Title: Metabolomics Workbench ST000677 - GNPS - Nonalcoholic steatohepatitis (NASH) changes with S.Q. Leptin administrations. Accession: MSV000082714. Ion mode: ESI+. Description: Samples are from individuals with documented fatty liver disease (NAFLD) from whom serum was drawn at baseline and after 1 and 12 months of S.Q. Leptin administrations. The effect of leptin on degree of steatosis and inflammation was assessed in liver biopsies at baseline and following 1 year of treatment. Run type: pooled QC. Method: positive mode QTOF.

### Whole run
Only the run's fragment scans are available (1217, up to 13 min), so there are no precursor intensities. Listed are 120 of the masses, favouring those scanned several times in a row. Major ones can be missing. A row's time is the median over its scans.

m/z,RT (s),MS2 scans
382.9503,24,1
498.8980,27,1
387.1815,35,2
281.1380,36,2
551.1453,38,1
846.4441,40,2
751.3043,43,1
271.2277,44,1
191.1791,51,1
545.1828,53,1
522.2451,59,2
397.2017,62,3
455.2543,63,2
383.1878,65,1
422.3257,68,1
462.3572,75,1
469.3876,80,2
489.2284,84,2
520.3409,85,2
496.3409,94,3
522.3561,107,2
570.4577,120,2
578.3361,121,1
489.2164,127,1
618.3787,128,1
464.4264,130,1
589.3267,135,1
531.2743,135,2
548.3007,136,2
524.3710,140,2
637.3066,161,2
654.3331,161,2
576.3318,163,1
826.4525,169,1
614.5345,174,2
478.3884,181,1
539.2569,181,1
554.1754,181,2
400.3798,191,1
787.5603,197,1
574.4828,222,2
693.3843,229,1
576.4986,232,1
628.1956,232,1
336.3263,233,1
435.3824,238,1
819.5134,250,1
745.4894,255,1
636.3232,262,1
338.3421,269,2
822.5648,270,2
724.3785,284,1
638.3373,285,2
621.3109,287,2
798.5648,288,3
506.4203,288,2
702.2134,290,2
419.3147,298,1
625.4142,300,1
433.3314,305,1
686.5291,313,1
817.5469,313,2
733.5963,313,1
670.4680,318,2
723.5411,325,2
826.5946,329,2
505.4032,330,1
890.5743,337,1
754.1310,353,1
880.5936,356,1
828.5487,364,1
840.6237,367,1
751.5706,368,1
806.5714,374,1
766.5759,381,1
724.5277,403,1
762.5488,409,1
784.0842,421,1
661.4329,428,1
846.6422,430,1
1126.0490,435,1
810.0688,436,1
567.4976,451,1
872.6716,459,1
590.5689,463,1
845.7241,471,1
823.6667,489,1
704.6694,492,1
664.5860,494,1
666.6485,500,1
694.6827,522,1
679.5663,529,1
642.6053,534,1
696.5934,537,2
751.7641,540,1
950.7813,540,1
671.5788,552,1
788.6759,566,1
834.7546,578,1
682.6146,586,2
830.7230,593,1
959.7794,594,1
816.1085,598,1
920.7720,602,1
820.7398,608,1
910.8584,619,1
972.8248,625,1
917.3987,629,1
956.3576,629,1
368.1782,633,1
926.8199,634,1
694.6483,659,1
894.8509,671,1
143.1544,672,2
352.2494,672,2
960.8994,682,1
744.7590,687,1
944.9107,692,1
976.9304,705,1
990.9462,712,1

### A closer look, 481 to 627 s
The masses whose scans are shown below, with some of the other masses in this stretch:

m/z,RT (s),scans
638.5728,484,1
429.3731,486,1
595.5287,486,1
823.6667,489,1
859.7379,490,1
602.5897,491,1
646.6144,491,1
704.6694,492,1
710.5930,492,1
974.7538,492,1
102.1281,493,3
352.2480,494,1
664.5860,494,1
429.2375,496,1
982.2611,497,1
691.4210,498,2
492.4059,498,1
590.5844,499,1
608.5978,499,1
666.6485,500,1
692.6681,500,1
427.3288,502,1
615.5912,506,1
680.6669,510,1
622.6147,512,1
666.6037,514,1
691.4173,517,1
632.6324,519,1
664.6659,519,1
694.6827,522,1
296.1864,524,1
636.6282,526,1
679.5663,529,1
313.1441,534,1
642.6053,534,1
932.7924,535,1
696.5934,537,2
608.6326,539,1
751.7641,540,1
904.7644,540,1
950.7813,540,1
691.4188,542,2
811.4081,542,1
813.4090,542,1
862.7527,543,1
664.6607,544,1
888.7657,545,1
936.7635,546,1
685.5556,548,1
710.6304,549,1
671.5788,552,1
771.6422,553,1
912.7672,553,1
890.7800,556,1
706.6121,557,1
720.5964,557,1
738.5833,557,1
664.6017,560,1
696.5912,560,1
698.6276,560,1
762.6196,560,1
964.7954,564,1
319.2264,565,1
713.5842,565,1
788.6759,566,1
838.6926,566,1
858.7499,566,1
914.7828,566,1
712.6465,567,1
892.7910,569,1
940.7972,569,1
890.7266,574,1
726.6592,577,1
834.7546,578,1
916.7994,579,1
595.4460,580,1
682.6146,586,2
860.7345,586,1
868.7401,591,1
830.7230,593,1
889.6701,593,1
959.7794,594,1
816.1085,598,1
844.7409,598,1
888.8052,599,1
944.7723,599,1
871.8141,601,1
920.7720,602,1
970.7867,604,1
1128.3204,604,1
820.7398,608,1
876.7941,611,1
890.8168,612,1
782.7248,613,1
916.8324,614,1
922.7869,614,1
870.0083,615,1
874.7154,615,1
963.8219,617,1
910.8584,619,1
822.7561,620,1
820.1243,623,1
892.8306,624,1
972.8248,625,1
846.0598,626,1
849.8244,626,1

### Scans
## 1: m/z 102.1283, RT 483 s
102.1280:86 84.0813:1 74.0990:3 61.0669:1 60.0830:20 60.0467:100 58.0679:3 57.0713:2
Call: Tentative composition C6H16N+.

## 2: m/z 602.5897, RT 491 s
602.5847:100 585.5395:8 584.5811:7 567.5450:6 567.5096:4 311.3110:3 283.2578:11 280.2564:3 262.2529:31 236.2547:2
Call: Probably Cer 40:2;O2, C40H77NO3, as [M+H-H2O]+.

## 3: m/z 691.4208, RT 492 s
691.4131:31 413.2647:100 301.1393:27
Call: Tentative composition C40H60NaO8+. Confidence 0.55.
Peak formulas, by exact mass:
  691.4131 C40H60NaO8+ precursor
  413.2647 C24H38NaO4+
  301.1393 C16H22NaO4+

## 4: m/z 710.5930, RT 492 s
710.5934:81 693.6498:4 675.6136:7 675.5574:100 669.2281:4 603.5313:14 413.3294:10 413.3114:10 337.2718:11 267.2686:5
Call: Tentative composition C42H80NO7+.
Peak formulas, by exact mass:
  710.5934 C42H80NO7+ precursor
  675.5574 C42H75O6+ (H2O + NH3 lost)
  603.5313 C39H71O4+
  337.2718 C21H37O3+
  267.2686 C18H35O+

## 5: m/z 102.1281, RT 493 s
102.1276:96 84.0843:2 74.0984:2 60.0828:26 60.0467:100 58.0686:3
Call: Tentative composition C6H16N+.

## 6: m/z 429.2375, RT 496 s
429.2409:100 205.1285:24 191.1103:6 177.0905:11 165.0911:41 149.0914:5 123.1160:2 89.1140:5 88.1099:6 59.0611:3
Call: Tentative composition C24H33N2O5+. Confidence 0.51.
Peak formulas, by exact mass:
  429.2409 C24H33N2O5+ precursor
  177.0905 C11H13O2+
  165.0911 C10H13O2+
  149.0914 C5H13N2O3+
  123.1160 C9H15+
  59.0611 C2H7N2+
Ranked candidates for C24H32N2O5 [M+H]+:
  Falipamil, COc1ccc(CCN(C)CCCN2Cc3cc(OC)c(OC)cc3C2=O)cc1OC: 0.22
  none of these: 0.78

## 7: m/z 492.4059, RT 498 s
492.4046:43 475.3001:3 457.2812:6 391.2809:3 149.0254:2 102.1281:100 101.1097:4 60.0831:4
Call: Tentative composition C30H54NO4+. Confidence 0.81.

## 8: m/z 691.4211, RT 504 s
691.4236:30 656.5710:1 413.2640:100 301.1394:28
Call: Tentative composition C40H60NaO8+. This scan alone may not settle the call. Confidence 0.72.
Peak formulas, by exact mass:
  691.4236 C40H60NaO8+ precursor
  413.2640 C24H38NaO4+
  301.1394 C16H22NaO4+

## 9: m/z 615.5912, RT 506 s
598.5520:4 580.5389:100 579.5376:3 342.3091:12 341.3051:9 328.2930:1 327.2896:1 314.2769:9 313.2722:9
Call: Candidate ion formulas, none certain: C38H79O5+, score 0.17. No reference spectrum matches.

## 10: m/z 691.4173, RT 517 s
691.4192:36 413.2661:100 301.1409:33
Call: Tentative composition C40H60NaO8+. This scan alone may not settle the call. Confidence 0.84.
Peak formulas, by exact mass:
  691.4192 C40H60NaO8+ precursor
  301.1409 C16H22NaO4+

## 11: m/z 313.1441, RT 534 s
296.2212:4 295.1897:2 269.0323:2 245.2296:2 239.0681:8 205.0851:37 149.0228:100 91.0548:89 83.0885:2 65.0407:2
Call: Likely Benzyl butyl phthalate, CCCCOC(=O)c1ccccc1C(=O)OCc1ccccc1 or a close isomer (C19H20O4, [M+H]+). Confidence 0.81. Likely class: Benzene and substituted derivatives.
Peak formulas, by exact mass:
  205.0851 C12H13O3+
  149.0228 C8H5O3+
  91.0548 C7H7+
Ranked candidates for C19H20O4 [M+H]+:
  Benzyl butyl phthalate, CCCCOC(=O)c1ccccc1C(=O)OCc1ccccc1: 0.45
  none of these: 0.55

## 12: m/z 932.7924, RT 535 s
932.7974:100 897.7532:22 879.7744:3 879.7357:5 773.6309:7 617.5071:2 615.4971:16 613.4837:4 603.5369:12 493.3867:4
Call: Tentative composition C57H106NO8+.
Peak formulas, by exact mass:
  932.7974 C57H106NO8+ precursor
  897.7532 C57H101O7+ (H2O + NH3 lost)
  773.6309 C48H85O7+
  615.4971 C39H67O5+
  603.5369 C39H71O4+
  493.3867 C30H53O5+

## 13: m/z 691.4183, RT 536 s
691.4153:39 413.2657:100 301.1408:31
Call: Tentative composition C40H60NaO8+. Confidence 0.90.
Peak formulas, by exact mass:
  691.4153 C40H60NaO8+ precursor
  301.1408 C16H22NaO4+

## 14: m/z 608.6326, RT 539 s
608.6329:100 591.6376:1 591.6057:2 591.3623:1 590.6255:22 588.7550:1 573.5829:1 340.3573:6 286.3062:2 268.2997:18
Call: Likely formula C40H81NO2 ([M+H]+, ion C40H82NO2+). Confidence 1.00. Likely class: Fatty Acyls.
Peak formulas, by exact mass:
  608.6329 C40H82NO2+ precursor
  591.6057 C40H79O2+ (NH3 lost)
  590.6255 C40H80NO+ (H2O lost)
  340.3573 C22H46NO+
  268.2997 C18H38N+

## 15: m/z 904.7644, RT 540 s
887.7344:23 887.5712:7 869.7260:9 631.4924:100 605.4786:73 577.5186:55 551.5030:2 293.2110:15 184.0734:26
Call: [M+NH4]+ of C55H98O8. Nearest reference: TG 52:4;O2; the fit is partial. Compound class: triacylglycerol.
Peak formulas, by exact mass:
  887.7344 C55H99O8+ (NH3 lost)
  631.4924 C39H67O6+
  605.4786 C37H65O6+
  577.5186 C37H69O4+
  293.2110 C18H29O3+

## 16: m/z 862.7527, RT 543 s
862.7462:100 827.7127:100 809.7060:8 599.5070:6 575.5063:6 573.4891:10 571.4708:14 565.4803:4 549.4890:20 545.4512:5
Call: Likely formula C53H96O7 ([M+NH4]+, ion C53H100NO7+). Confidence 0.92.
Peak formulas, by exact mass:
  862.7462 C53H100NO7+ precursor
  827.7127 C53H95O6+ (H2O + NH3 lost)
  809.7060 C53H93O5+ (2 H2O + NH3 lost)
  575.5063 C37H67O4+
  573.4891 C37H65O4+
  565.4803 C35H65O5+
  549.4890 C35H65O4+

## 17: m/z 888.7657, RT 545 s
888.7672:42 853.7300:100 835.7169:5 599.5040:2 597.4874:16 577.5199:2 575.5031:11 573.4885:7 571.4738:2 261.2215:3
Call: Likely formula C55H98O7 ([M+NH4]+, ion C55H102NO7+). Confidence 0.99. Likely class: Glycerolipids.
Peak formulas, by exact mass:
  888.7672 C55H102NO7+ precursor
  853.7300 C55H97O6+ (H2O + NH3 lost)
  835.7169 C55H95O5+ (2 H2O + NH3 lost)
  575.5031 C37H67O4+
  573.4885 C37H65O4+

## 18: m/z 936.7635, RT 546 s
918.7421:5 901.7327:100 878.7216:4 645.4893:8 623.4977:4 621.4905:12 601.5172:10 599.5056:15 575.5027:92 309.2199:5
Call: The ion is C57H103NNaO7+. Another ion of the same compound would help confirm this. Confidence 0.95.
Peak formulas, by exact mass:
  599.5056 C39H67O4+

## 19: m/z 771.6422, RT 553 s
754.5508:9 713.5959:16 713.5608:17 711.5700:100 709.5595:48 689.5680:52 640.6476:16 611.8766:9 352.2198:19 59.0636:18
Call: Tentative composition C51H83N2O3+. Another ion of the same compound would help confirm this. Confidence 0.53.
Peak formulas, by exact mass:
  713.5959 C48H77N2O2+ (C3H6O lost)
  713.5608 C47H73N2O3+ (C4H10 lost)
  711.5700 C49H75O3+ (C2H8N2 lost)
  689.5680 C50H73O+
  352.2198 C27H28+•

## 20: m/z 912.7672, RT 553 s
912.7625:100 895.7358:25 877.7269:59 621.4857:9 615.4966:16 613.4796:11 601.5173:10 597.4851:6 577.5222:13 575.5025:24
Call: The ion is C57H102NO7+. Confidence 0.98. Likely class: Glycerolipids.
Peak formulas, by exact mass:
  912.7625 C57H102NO7+ precursor
  895.7358 C57H99O7+ (NH3 lost)
  877.7269 C57H97O6+ (H2O + NH3 lost)
  615.4966 C39H67O5+
  613.4796 C39H65O5+
  601.5173 C39H69O4+
  597.4851 C39H65O4+
  575.5025 C37H67O4+

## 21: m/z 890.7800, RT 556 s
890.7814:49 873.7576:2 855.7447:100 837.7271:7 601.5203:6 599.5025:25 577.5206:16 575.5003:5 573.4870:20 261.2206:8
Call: Likely formula C55H100O7 ([M+NH4]+, ion C55H104NO7+). Confidence 0.99. Likely class: Glycerolipids.
Peak formulas, by exact mass:
  890.7814 C55H104NO7+ precursor
  855.7447 C55H99O6+ (H2O + NH3 lost)
  837.7271 C55H97O5+ (2 H2O + NH3 lost)
  601.5203 C39H69O4+
  577.5206 C37H69O4+
  575.5003 C37H67O4+
  573.4870 C37H65O4+
  261.2206 C18H29O+

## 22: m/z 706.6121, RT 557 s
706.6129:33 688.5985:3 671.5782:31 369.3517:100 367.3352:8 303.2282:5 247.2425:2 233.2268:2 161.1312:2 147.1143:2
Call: Lipid CE 20:4;O (C47H76O3, [M+NH4]+); chains and positions are not fixed. Confidence 0.99.
Peak formulas, by exact mass:
  706.6129 C47H80NO3+ precursor
  671.5782 C47H75O2+ (H2O + NH3 lost)
  369.3517 C27H45+
  367.3352 C27H43+

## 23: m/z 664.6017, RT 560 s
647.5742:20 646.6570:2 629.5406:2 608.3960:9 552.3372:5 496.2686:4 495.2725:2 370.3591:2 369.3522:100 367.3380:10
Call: CE 18:3, C45H74O2, [M+NH4]+; cholesteryl ester by its class-specific fragments.
Peak formulas, by exact mass:
  647.5742 C45H75O2+ (NH3 lost)
  369.3522 C27H45+
  367.3380 C27H43+

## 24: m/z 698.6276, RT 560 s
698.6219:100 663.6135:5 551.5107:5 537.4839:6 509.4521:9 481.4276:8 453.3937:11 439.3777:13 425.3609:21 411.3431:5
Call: The ion is best explained as C42H84NO6+.
Peak formulas, by exact mass:
  698.6219 C42H84NO6+ precursor
  537.4839 C34H65O4+
  481.4276 C30H57O4+
  453.3937 C28H53O4+
  439.3777 C27H51O4+
  425.3609 C26H49O4+

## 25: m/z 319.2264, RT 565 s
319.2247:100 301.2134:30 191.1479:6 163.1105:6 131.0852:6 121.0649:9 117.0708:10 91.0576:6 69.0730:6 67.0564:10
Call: The ion is C20H31O3+.

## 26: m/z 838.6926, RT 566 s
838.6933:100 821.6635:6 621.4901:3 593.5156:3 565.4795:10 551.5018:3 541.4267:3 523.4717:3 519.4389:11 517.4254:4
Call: Level 3: TG 50:7 | C53H88O6 | [M+NH4]+.
Peak formulas, by exact mass:
  838.6933 C53H92NO6+ precursor
  821.6635 C53H89O6+ (NH3 lost)
  621.4901 C41H65O4+
  593.5156 C37H69O5+
  565.4795 C35H65O5+
  551.5018 C35H67O4+
  541.4267 C35H57O4+
  523.4717 C33H63O4+
  519.4389 C33H59O4+
  517.4254 C33H57O4+

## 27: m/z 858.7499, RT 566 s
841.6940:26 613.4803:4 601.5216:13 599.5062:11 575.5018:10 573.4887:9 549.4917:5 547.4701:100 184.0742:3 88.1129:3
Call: Likely formula C54H96O6 ([M+NH4]+, ion C54H100NO6+). Confidence 0.99. Likely class: Glycerolipids.
Peak formulas, by exact mass:
  601.5216 C39H69O4+
  599.5062 C39H67O4+
  575.5018 C37H67O4+
  573.4887 C37H65O4+
  547.4701 C35H63O4+

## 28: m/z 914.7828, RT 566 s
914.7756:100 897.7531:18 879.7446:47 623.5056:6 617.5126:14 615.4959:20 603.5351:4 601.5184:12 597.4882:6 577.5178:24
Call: Tentative composition C57H104NO7+.
Peak formulas, by exact mass:
  914.7756 C57H104NO7+ precursor
  897.7531 C57H101O7+ (NH3 lost)
  879.7446 C57H99O6+ (H2O + NH3 lost)
  617.5126 C39H69O5+
  615.4959 C39H67O5+
  603.5351 C39H71O4+
  601.5184 C39H69O4+
  597.4882 C39H65O4+
  577.5178 C37H69O4+

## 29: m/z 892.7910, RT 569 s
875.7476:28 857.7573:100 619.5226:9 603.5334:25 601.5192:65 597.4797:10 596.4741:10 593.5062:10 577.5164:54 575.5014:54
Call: Likely formula C55H102O7 ([M+NH4]+, ion C55H106NO7+). Confidence 0.97. Likely class: Glycerolipids.
Peak formulas, by exact mass:
  857.7573 C55H101O6+ (H2O + NH3 lost)
  603.5334 C39H71O4+
  577.5164 C37H69O4+
  575.5014 C37H67O4+

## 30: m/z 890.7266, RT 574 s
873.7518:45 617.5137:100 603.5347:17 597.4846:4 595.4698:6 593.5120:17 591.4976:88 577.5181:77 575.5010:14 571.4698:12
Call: Tentative composition C57H96NO6+.
Peak formulas, by exact mass:
  617.5137 C39H69O5+
  603.5347 C39H71O4+
  595.4698 C39H63O4+
  593.5120 C37H69O5+
  591.4976 C37H67O5+
  577.5181 C37H69O4+
  575.5010 C37H67O4+
  571.4698 C37H63O4+

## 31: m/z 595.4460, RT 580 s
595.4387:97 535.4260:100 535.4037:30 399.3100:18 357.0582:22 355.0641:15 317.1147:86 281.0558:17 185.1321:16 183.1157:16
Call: Mass differences fit C2H4O2 to 535.4260. No formula scored well. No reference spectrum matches.

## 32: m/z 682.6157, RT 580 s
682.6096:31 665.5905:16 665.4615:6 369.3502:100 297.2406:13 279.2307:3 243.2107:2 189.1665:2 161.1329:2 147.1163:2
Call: Lipid CE 18:2;O (C45H76O3, [M+NH4]+); chains and positions are not fixed. Confidence 0.99.
Peak formulas, by exact mass:
  682.6096 C45H80NO3+ precursor
  665.5905 C45H77O3+ (NH3 lost)
  369.3502 C27H45+
  297.2406 C18H33O3+

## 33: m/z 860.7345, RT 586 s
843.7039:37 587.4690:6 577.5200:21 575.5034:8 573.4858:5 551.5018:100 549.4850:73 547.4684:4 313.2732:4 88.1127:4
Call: Likely formula C53H94O7 ([M+NH4]+, ion C53H98NO7+). Confidence 0.98.
Peak formulas, by exact mass:
  843.7039 C53H95O7+ (NH3 lost)
  587.4690 C37H63O5+
  577.5200 C37H69O4+
  575.5034 C37H67O4+
  573.4858 C37H65O4+
  551.5018 C35H67O4+
  549.4850 C35H65O4+

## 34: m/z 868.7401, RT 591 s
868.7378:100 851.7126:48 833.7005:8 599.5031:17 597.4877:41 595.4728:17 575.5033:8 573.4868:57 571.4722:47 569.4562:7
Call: Lipid: TG 52:6 (C55H94O6, [M+NH4]+). Sum composition; the individual chains are not resolved.
Peak formulas, by exact mass:
  868.7378 C55H98NO6+ precursor
  851.7126 C55H95O6+ (NH3 lost)
  833.7005 C55H93O5+ (H2O + NH3 lost)
  599.5031 C39H67O4+
  597.4877 C39H65O4+
  595.4728 C39H63O4+
  575.5033 C37H67O4+
  573.4868 C37H65O4+
  571.4722 C37H63O4+
  569.4562 C37H61O4+

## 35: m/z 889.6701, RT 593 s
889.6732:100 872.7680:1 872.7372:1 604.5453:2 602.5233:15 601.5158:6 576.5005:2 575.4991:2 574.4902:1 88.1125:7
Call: Elutes with scan 34, and the two masses fit one molecule, C55H94O6, as [M+NH4]+ there and [M+K]+ here. That would make the ion C55H94KO6+.
Peak formulas, by exact mass:
  889.6732 C55H94KO6+ precursor
  604.5453 C39H72O4+•
  602.5233 C39H70O4+•
  601.5158 C39H69O4+
  576.5005 C39H69K+•

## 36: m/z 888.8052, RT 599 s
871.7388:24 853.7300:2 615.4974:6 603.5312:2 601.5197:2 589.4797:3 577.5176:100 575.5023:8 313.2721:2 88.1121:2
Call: Likely formula C56H102O6 ([M+NH4]+, ion C56H106NO6+). Confidence 0.91.
Peak formulas, by exact mass:
  577.5176 C37H69O4+
  575.5023 C37H67O4+

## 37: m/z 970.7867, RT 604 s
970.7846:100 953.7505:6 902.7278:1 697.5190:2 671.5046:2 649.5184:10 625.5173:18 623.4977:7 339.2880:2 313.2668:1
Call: The ion is C63H104NO6+. Confidence 0.99. Likely class: Glycerolipids.
Peak formulas, by exact mass:
  970.7846 C63H104NO6+ precursor
  902.7278 C58H96NO6+ (C5H8 lost)
  697.5190 C47H69O4+
  671.5046 C45H67O4+
  649.5184 C43H69O4+
  625.5173 C41H69O4+
  339.2880 C21H39O3+

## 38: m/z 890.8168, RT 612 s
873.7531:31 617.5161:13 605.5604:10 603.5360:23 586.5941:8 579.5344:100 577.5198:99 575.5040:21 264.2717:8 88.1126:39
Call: The ion is C56H108NO6+. Confidence 0.98. Likely class: Glycerolipids.
Peak formulas, by exact mass:
  603.5360 C39H71O4+
  586.5941 C40H76NO+
  579.5344 C37H71O4+
  577.5198 C37H69O4+
  575.5040 C37H67O4+

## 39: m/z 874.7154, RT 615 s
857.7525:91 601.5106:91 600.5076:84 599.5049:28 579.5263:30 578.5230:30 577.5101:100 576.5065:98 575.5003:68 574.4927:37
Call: Tentative composition C51H97NNaO8+. Another ion of the same compound would help confirm this.

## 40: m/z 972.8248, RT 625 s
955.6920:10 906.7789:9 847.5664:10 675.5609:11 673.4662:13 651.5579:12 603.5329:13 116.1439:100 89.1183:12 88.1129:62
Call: Small ions: 116.1439 C7H18N+, 88.1129 C5H14N+. No formula scored well. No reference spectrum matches.

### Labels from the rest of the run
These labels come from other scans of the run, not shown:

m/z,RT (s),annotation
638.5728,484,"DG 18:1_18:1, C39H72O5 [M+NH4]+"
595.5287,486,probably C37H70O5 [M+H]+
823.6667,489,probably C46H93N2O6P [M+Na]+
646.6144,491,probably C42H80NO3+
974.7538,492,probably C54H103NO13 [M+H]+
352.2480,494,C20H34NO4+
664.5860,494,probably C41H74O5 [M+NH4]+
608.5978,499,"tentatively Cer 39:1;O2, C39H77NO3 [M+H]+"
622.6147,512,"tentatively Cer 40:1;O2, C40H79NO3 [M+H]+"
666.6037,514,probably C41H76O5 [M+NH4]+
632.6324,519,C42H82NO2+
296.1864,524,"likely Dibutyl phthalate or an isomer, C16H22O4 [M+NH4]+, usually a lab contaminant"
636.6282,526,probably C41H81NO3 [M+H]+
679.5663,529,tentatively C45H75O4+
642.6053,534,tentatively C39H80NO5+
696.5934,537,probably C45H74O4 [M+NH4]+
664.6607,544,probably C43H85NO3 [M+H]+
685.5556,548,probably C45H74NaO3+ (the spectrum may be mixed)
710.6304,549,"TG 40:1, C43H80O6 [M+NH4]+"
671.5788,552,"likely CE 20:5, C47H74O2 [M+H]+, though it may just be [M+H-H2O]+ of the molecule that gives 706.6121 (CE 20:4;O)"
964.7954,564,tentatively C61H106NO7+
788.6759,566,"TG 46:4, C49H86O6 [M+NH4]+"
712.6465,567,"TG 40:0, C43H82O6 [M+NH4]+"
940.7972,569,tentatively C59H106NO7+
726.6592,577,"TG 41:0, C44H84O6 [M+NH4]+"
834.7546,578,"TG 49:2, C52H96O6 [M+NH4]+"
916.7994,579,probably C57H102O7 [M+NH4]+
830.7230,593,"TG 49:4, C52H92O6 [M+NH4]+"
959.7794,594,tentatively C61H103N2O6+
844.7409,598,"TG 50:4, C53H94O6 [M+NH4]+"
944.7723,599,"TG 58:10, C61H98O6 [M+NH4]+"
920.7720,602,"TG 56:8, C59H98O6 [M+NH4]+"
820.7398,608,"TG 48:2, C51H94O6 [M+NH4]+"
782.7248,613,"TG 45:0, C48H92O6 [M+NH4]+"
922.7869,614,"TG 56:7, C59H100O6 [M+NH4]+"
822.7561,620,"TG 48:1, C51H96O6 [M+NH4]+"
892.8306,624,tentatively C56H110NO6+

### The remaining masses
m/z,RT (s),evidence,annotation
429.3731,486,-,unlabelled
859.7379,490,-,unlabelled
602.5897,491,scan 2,"likely Cer 40:2;O2, C40H77NO3 [M+H-H2O]+"
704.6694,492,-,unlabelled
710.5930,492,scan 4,tentatively C42H80NO7+
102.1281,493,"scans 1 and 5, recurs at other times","tentatively C6H16N+ (perhaps background, or a peak's tail)"
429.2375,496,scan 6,tentatively C24H33N2O5+
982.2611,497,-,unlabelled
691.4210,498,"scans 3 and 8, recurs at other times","tentatively C40H60NaO8+ (perhaps background, or a peak's tail)"
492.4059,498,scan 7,tentatively C30H54NO4+
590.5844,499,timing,probably [M+H-H2O]+ of the molecule that gives 608.5978 (tentatively Cer 39:1;O2)
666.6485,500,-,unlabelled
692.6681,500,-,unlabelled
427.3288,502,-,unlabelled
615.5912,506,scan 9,unlabelled
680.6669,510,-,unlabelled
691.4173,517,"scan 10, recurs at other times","tentatively C40H60NaO8+ (perhaps background, or a peak's tail)"
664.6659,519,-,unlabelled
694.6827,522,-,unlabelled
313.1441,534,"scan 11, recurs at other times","likely Benzyl butyl phthalate or an isomer, C19H20O4 [M+H]+, usually a lab contaminant (perhaps background, or a peak's tail)"
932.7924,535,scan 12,tentatively C57H106NO8+
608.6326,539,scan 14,probably C40H81NO2 [M+H]+
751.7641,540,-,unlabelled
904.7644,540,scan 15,"tentatively TG 52:4;O2 or an isomer, C55H98O8 [M+NH4]+"
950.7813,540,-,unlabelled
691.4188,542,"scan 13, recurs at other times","tentatively C40H60NaO8+ (perhaps background, or a peak's tail)"
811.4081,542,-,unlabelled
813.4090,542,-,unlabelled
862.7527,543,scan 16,probably C53H96O7 [M+NH4]+
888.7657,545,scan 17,probably C55H98O7 [M+NH4]+
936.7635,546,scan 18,probably C57H103NNaO7+
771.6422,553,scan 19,tentatively C51H83N2O3+
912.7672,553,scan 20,C57H102NO7+
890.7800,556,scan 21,probably C55H100O7 [M+NH4]+
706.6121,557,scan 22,"CE 20:4;O, C47H76O3 [M+NH4]+"
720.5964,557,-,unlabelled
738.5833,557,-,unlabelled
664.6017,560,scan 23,"CE 18:3, C45H74O2 [M+NH4]+"
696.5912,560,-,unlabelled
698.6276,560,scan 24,C42H84NO6+
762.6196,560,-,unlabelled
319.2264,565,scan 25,probably C20H31O3+
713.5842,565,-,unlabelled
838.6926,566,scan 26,"TG 50:7, C53H88O6 [M+NH4]+"
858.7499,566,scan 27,probably C54H96O6 [M+NH4]+
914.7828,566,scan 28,tentatively C57H104NO7+
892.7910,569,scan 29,probably C55H102O7 [M+NH4]+
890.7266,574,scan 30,tentatively C57H96NO6+
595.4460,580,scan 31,unlabelled
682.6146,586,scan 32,"CE 18:2;O, C45H76O3 [M+NH4]+"
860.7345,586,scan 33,probably C53H94O7 [M+NH4]+
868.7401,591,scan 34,"TG 52:6, C55H94O6 [M+NH4]+"
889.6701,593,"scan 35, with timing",probably [M+K]+ of the molecule that gives 868.7401 (TG 52:6)
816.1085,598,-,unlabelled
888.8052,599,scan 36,probably C56H102O6 [M+NH4]+
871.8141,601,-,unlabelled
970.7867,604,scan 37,C63H104NO6+
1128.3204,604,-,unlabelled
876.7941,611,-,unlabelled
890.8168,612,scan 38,C56H108NO6+
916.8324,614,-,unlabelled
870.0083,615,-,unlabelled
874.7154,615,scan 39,tentatively C51H97NNaO8+
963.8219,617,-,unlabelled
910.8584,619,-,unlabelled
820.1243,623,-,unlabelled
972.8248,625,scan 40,unlabelled
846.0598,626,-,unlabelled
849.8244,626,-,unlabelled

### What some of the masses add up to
- At 499 s, 2 masses probably come from one molecule, tentatively Cer 39:1;O2 (C39H77NO3): 608.5978 [M+H]+ and 590.5844 [M+H-H2O]+.
- At 591 s, 2 masses probably come from one molecule, TG 52:6 (C55H94O6): 868.7401 [M+NH4]+ and 889.6701 [M+K]+.